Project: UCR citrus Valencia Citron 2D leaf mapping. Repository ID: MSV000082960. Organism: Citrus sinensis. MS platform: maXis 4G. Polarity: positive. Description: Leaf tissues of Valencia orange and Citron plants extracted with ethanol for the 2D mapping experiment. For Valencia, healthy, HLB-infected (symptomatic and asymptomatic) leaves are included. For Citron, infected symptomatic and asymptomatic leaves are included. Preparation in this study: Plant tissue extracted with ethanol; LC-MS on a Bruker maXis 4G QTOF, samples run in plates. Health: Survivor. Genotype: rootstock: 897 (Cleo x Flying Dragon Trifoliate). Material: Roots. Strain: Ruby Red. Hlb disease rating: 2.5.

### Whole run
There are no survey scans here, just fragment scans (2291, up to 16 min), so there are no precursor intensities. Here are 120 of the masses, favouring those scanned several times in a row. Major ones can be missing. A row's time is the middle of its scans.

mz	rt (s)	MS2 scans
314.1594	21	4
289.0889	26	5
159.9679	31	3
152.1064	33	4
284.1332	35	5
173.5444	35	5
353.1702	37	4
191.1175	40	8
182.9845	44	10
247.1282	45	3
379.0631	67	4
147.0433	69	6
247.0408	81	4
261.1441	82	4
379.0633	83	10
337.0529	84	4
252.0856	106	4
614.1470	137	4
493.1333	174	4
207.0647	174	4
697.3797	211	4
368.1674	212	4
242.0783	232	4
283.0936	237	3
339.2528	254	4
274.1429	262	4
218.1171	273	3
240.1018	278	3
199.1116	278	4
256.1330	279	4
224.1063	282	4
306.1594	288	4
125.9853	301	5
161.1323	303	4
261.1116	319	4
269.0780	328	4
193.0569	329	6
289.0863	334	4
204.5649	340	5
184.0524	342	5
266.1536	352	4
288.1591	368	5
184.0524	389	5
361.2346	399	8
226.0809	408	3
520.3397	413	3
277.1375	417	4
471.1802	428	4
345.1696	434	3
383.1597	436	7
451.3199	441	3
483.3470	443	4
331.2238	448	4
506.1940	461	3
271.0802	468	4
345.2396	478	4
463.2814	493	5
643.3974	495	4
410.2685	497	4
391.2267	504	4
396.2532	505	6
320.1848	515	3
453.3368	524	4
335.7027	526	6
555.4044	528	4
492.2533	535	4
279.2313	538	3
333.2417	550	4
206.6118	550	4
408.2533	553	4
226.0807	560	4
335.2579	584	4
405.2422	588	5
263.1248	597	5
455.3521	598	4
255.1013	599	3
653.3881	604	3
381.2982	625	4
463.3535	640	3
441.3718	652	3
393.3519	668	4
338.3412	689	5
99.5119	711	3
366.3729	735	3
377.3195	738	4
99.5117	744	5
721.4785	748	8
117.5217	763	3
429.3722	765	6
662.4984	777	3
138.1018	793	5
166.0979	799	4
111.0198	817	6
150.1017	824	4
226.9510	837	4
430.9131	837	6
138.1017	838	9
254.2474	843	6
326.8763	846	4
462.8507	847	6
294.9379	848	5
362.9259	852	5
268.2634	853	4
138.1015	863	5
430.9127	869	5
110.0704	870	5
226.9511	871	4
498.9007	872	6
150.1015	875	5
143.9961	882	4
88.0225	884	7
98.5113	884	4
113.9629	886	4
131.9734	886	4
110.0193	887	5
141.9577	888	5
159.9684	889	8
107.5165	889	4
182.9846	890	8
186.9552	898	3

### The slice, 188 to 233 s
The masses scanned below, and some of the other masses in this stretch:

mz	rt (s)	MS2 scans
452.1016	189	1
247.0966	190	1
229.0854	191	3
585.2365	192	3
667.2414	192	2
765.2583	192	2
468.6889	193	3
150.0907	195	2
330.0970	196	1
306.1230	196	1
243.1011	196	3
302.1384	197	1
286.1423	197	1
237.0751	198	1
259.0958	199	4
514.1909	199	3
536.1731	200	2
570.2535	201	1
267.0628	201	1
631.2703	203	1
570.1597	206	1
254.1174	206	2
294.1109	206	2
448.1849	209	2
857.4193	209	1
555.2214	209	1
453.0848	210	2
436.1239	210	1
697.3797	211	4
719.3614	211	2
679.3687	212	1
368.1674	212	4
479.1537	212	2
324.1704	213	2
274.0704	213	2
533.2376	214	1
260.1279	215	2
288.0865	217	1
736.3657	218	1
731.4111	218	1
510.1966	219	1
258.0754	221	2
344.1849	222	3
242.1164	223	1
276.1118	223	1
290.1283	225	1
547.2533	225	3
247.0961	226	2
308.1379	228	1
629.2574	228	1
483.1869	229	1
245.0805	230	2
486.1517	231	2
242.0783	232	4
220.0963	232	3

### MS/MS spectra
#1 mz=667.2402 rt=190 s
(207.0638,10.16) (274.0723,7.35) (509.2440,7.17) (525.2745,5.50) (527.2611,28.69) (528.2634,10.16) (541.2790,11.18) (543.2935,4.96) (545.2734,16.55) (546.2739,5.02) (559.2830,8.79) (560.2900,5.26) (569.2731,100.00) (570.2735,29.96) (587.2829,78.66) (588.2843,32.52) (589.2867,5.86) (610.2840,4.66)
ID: Ion formula probably C30H44NaO13S+. This ion alone may not settle the call.

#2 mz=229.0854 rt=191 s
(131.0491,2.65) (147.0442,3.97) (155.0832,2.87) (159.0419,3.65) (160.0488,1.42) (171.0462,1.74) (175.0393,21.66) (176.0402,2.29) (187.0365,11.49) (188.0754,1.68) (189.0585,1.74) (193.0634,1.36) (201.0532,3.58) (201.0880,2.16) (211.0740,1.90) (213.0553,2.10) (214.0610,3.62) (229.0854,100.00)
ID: Ion formula C14H13O3+; adduct and structure open. This scan alone may not settle the call.

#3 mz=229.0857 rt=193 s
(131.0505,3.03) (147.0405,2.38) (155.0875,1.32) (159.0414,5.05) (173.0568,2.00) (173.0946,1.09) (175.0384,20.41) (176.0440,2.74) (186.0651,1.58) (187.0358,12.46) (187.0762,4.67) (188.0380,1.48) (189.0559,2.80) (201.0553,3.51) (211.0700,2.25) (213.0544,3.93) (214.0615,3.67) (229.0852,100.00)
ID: Ion formula C14H13O3+; adduct and structure open. This scan alone may not settle the call.

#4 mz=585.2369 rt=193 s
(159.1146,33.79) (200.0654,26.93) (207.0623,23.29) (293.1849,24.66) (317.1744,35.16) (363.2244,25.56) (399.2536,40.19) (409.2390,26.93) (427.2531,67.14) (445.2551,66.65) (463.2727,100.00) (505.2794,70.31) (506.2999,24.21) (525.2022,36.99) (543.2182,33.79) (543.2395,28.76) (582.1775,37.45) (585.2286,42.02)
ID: Neutral losses: SO3 to 505.2794.

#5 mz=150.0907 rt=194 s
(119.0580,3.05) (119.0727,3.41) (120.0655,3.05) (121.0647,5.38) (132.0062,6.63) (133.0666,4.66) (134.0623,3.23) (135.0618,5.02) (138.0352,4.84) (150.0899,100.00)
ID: Ion formula probably C9H12NO+.

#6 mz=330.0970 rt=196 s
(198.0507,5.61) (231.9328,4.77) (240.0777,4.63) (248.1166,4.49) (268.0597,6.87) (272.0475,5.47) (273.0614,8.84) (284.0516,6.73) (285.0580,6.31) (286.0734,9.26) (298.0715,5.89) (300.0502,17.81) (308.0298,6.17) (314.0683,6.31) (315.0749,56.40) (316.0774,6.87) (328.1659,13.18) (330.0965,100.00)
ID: Ion formula C17H16NO6+; adduct and structure open. This scan alone may not settle the call.

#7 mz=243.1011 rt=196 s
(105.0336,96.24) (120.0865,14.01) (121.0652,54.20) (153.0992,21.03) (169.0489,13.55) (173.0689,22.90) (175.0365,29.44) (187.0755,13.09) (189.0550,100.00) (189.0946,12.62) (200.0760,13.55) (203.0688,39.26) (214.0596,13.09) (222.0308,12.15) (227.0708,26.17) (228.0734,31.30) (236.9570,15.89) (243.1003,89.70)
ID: Ion formula probably C15H15O3+.

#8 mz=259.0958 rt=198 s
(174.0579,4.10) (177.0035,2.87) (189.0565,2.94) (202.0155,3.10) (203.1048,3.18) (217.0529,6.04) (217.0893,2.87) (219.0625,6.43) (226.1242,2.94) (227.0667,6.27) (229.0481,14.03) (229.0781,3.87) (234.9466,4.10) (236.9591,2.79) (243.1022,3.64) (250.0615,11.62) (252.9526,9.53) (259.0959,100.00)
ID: Ion formula C15H15O4+; adduct and structure open.

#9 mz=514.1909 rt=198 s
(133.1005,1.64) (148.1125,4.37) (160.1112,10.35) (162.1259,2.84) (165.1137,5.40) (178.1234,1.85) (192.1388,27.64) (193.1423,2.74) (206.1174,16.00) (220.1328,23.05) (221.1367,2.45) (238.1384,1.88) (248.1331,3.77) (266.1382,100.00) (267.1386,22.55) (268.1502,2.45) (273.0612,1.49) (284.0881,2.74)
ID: Ion formula probably C23H32NO12+. This ion alone may not settle the call.
Annotated peaks: 160.1112 = C11H14N+; 206.1174 = C12H16NO2+; 220.1328 = C13H18NO2+; 266.1382 = C14H20NO4+

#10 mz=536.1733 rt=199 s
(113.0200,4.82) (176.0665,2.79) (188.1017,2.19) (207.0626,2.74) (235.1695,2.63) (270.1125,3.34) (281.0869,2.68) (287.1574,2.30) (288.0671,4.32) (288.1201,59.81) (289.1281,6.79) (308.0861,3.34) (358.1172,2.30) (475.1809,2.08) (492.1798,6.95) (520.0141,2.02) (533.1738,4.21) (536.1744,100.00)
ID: Ion formula probably C23H31NNaO12+. This scan alone may not settle the call.
Annotated peaks: 113.0200 = C3H6NaO3+; 176.0665 = C8H11NNaO2+; 207.0626 = C9H12NaO4+; 288.0671 = C9H15NNaO8+; 288.1201 = C14H19NNaO4+; 289.1281 = C14H20NNaO4+•; 536.1744 = precursor

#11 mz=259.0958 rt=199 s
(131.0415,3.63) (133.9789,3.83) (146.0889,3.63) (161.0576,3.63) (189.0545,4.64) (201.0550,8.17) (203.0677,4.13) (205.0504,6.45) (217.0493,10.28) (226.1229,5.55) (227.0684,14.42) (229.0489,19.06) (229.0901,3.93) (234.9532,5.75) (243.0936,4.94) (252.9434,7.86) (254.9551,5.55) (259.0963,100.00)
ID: Ion formula C15H15O4+; adduct and structure open.

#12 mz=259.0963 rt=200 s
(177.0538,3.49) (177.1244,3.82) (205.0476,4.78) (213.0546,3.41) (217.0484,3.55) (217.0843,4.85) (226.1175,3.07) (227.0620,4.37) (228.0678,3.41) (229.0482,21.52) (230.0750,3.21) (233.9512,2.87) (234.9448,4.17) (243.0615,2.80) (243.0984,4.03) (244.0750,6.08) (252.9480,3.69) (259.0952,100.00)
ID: Ion formula probably C15H15O4+.

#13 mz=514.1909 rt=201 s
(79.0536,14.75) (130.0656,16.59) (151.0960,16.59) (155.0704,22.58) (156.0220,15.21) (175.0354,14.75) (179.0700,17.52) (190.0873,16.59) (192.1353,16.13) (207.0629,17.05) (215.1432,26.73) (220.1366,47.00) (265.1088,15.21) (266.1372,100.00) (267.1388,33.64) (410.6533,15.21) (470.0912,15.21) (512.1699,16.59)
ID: Ion formula probably C23H32NO12+. This ion alone may not settle the call.

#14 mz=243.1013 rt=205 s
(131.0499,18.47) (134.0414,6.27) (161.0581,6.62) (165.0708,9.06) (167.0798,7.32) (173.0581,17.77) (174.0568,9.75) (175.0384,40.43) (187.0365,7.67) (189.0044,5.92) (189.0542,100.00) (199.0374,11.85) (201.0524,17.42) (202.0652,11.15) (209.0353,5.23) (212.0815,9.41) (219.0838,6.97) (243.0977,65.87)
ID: Neutral losses: C5H8 to 175.0384. Formula candidates: C15H15O3+ 0.27. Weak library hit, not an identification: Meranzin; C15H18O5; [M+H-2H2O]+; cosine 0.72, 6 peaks.

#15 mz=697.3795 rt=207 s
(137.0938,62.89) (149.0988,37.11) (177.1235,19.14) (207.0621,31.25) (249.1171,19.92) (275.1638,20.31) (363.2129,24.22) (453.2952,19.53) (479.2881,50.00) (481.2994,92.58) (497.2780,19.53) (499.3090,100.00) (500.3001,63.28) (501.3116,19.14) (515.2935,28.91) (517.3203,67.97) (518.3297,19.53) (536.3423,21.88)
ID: Ion formula probably C36H57O13+. This scan alone may not settle the call.

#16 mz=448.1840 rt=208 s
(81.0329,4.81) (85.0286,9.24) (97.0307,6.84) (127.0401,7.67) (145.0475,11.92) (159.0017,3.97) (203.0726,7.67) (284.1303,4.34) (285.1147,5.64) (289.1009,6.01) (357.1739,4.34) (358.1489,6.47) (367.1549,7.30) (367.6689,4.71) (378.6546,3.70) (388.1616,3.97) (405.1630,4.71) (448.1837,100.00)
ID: Neutral losses: C2H4O2 to 388.1616. Small ions: 81.0329 C5H5O+.

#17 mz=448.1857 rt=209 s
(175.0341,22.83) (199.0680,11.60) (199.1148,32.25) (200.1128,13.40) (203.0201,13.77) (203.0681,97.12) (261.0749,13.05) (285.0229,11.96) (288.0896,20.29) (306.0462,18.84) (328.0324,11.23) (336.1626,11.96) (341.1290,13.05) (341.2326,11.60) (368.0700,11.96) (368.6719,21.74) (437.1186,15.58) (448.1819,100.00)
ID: Not annotated.

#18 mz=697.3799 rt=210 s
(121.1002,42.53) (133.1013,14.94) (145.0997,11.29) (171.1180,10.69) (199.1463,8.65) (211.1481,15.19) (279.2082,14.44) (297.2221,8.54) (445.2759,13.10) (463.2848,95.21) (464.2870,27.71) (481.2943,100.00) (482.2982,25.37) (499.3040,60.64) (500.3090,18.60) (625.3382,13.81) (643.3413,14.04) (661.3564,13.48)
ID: C36H57O13+; most likely C36H56O13 as [M+H]+. No structure assigned.

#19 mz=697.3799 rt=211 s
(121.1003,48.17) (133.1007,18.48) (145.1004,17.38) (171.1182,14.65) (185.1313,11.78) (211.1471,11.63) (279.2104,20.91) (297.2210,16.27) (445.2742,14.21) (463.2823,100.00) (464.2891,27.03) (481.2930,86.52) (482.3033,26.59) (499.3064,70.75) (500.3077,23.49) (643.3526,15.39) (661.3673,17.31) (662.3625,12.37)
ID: Ion formula probably C36H57O13+. This scan alone may not settle the call.

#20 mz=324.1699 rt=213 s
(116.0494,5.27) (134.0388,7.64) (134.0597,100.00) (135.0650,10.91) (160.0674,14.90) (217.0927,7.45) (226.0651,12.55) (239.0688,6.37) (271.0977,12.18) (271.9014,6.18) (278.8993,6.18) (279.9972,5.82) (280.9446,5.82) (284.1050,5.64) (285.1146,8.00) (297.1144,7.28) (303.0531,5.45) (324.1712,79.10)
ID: Small ions: 116.0494 C8H6N+. Formula candidates: C19H22N3O2+ 0.12.

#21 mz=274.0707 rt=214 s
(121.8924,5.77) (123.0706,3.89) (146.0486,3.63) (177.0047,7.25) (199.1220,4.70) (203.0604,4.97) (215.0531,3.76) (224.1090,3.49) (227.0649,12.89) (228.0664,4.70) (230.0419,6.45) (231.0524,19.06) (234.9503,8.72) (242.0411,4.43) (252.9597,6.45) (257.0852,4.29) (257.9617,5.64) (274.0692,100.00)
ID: Ion formula probably C14H12NO5+. This scan alone may not settle the call.

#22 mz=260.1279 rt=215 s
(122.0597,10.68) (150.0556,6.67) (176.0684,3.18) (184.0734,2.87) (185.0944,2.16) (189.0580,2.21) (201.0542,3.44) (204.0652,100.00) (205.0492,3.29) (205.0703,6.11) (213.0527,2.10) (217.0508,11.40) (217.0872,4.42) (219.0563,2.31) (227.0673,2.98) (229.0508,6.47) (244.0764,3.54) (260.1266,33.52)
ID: Ion formula probably C15H18NO3+. This ion alone may not settle the call.
Annotated peaks: 204.0652 = C11H10NO3+ loss of C4H8; 260.1266 = precursor

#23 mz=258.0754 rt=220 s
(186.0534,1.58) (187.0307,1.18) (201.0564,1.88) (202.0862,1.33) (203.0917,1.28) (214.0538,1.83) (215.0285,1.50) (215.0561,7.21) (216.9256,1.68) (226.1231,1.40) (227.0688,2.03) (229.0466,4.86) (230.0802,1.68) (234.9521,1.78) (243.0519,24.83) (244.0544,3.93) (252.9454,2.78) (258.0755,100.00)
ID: Ion formula probably C14H12NO4+. This scan alone may not settle the call.
Annotated peaks: 186.0534 = C11H8NO2+ loss of C3H4O2; 202.0862 = C12H12NO2+ loss of C2O2; 215.0561 = C12H9NO3+•; 230.0802 = C13H12NO3+ loss of CO; 243.0519 = C13H9NO4+•; 258.0755 = precursor

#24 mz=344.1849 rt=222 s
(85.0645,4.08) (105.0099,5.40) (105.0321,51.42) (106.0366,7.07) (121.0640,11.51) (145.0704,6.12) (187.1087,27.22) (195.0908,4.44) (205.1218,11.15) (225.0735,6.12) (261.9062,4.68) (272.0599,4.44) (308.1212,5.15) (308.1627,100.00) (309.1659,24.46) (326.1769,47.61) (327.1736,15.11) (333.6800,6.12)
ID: Ion formula C20H26NO4+; adduct and structure open. This scan alone may not settle the call.
Annotated peaks: 85.0645 = C5H9O+; 105.0321 = C7H5O+; 121.0640 = C8H9O+; 205.1218 = C13H17O2+; 308.1627 = C20H22NO2+ loss of 2 H2O

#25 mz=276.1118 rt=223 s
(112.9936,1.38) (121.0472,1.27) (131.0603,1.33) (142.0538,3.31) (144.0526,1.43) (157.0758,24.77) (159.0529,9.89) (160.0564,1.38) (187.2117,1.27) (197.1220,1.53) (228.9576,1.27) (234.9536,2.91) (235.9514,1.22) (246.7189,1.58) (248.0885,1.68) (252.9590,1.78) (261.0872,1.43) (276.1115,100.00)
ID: Small ions: 157.0758 C10H9N2+, 131.0603 C8H7N2+.

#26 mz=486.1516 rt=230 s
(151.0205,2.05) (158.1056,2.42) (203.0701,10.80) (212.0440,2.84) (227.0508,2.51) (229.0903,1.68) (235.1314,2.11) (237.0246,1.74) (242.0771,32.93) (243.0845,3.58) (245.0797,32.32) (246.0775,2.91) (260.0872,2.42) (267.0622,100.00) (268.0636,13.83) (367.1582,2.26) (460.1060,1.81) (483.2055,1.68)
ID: Ion formula probably C26H25NNaO7+.
Annotated peaks: 203.0701 = C12H11O3+; 242.0771 = C12H13NNaO3+; 245.0797 = C14H13O4+; 267.0622 = C14H12NaO4+

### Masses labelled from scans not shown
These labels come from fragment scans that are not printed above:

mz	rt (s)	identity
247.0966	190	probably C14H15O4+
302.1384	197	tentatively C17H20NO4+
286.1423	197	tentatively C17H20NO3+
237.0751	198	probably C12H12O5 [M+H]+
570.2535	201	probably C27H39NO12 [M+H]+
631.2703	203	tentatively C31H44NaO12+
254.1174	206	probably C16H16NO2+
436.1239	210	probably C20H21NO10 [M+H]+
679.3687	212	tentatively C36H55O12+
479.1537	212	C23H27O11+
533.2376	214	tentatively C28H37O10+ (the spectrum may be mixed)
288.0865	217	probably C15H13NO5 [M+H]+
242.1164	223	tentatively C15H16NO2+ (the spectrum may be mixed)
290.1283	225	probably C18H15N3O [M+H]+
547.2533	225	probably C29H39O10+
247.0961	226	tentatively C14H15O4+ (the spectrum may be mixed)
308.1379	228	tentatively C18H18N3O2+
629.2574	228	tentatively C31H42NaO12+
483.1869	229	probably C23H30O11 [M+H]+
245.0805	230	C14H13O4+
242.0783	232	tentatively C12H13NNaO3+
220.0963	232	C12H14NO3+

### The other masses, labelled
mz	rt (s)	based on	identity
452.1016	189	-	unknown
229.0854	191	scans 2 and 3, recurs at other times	probably C14H13O3+ (perhaps background, or a peak's tail)
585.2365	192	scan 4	unknown
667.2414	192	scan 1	tentatively C30H44NaO13S+
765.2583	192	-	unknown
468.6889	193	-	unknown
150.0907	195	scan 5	tentatively C9H12NO+
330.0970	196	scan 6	probably C17H16NO6+
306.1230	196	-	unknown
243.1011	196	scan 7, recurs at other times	tentatively C15H15O3+ (perhaps background, or a peak's tail)
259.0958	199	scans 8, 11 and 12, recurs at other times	probably C15H15O4+ (perhaps background, or a peak's tail)
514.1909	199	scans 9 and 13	tentatively C23H32NO12+
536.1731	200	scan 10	tentatively C23H31NNaO12+
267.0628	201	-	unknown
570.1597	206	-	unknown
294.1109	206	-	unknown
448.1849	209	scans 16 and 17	unknown
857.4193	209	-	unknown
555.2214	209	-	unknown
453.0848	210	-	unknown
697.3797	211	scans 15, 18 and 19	probably C36H56O13 [M+H]+
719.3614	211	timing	probably [M+Na]+ of the molecule that gives 697.3797 (C36H56O13)
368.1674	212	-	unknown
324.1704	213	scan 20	unknown
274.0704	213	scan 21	tentatively C14H12NO5+
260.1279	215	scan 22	tentatively C15H18NO3+
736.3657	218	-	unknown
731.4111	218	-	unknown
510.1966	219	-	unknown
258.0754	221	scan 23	tentatively C14H12NO4+
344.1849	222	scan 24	probably C20H26NO4+
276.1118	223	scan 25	unknown
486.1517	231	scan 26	tentatively C26H25NNaO7+

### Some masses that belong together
- At 211 s, 2 masses probably come from one molecule, C36H56O13: 697.3797 [M+H]+ and 719.3614 [M+Na]+.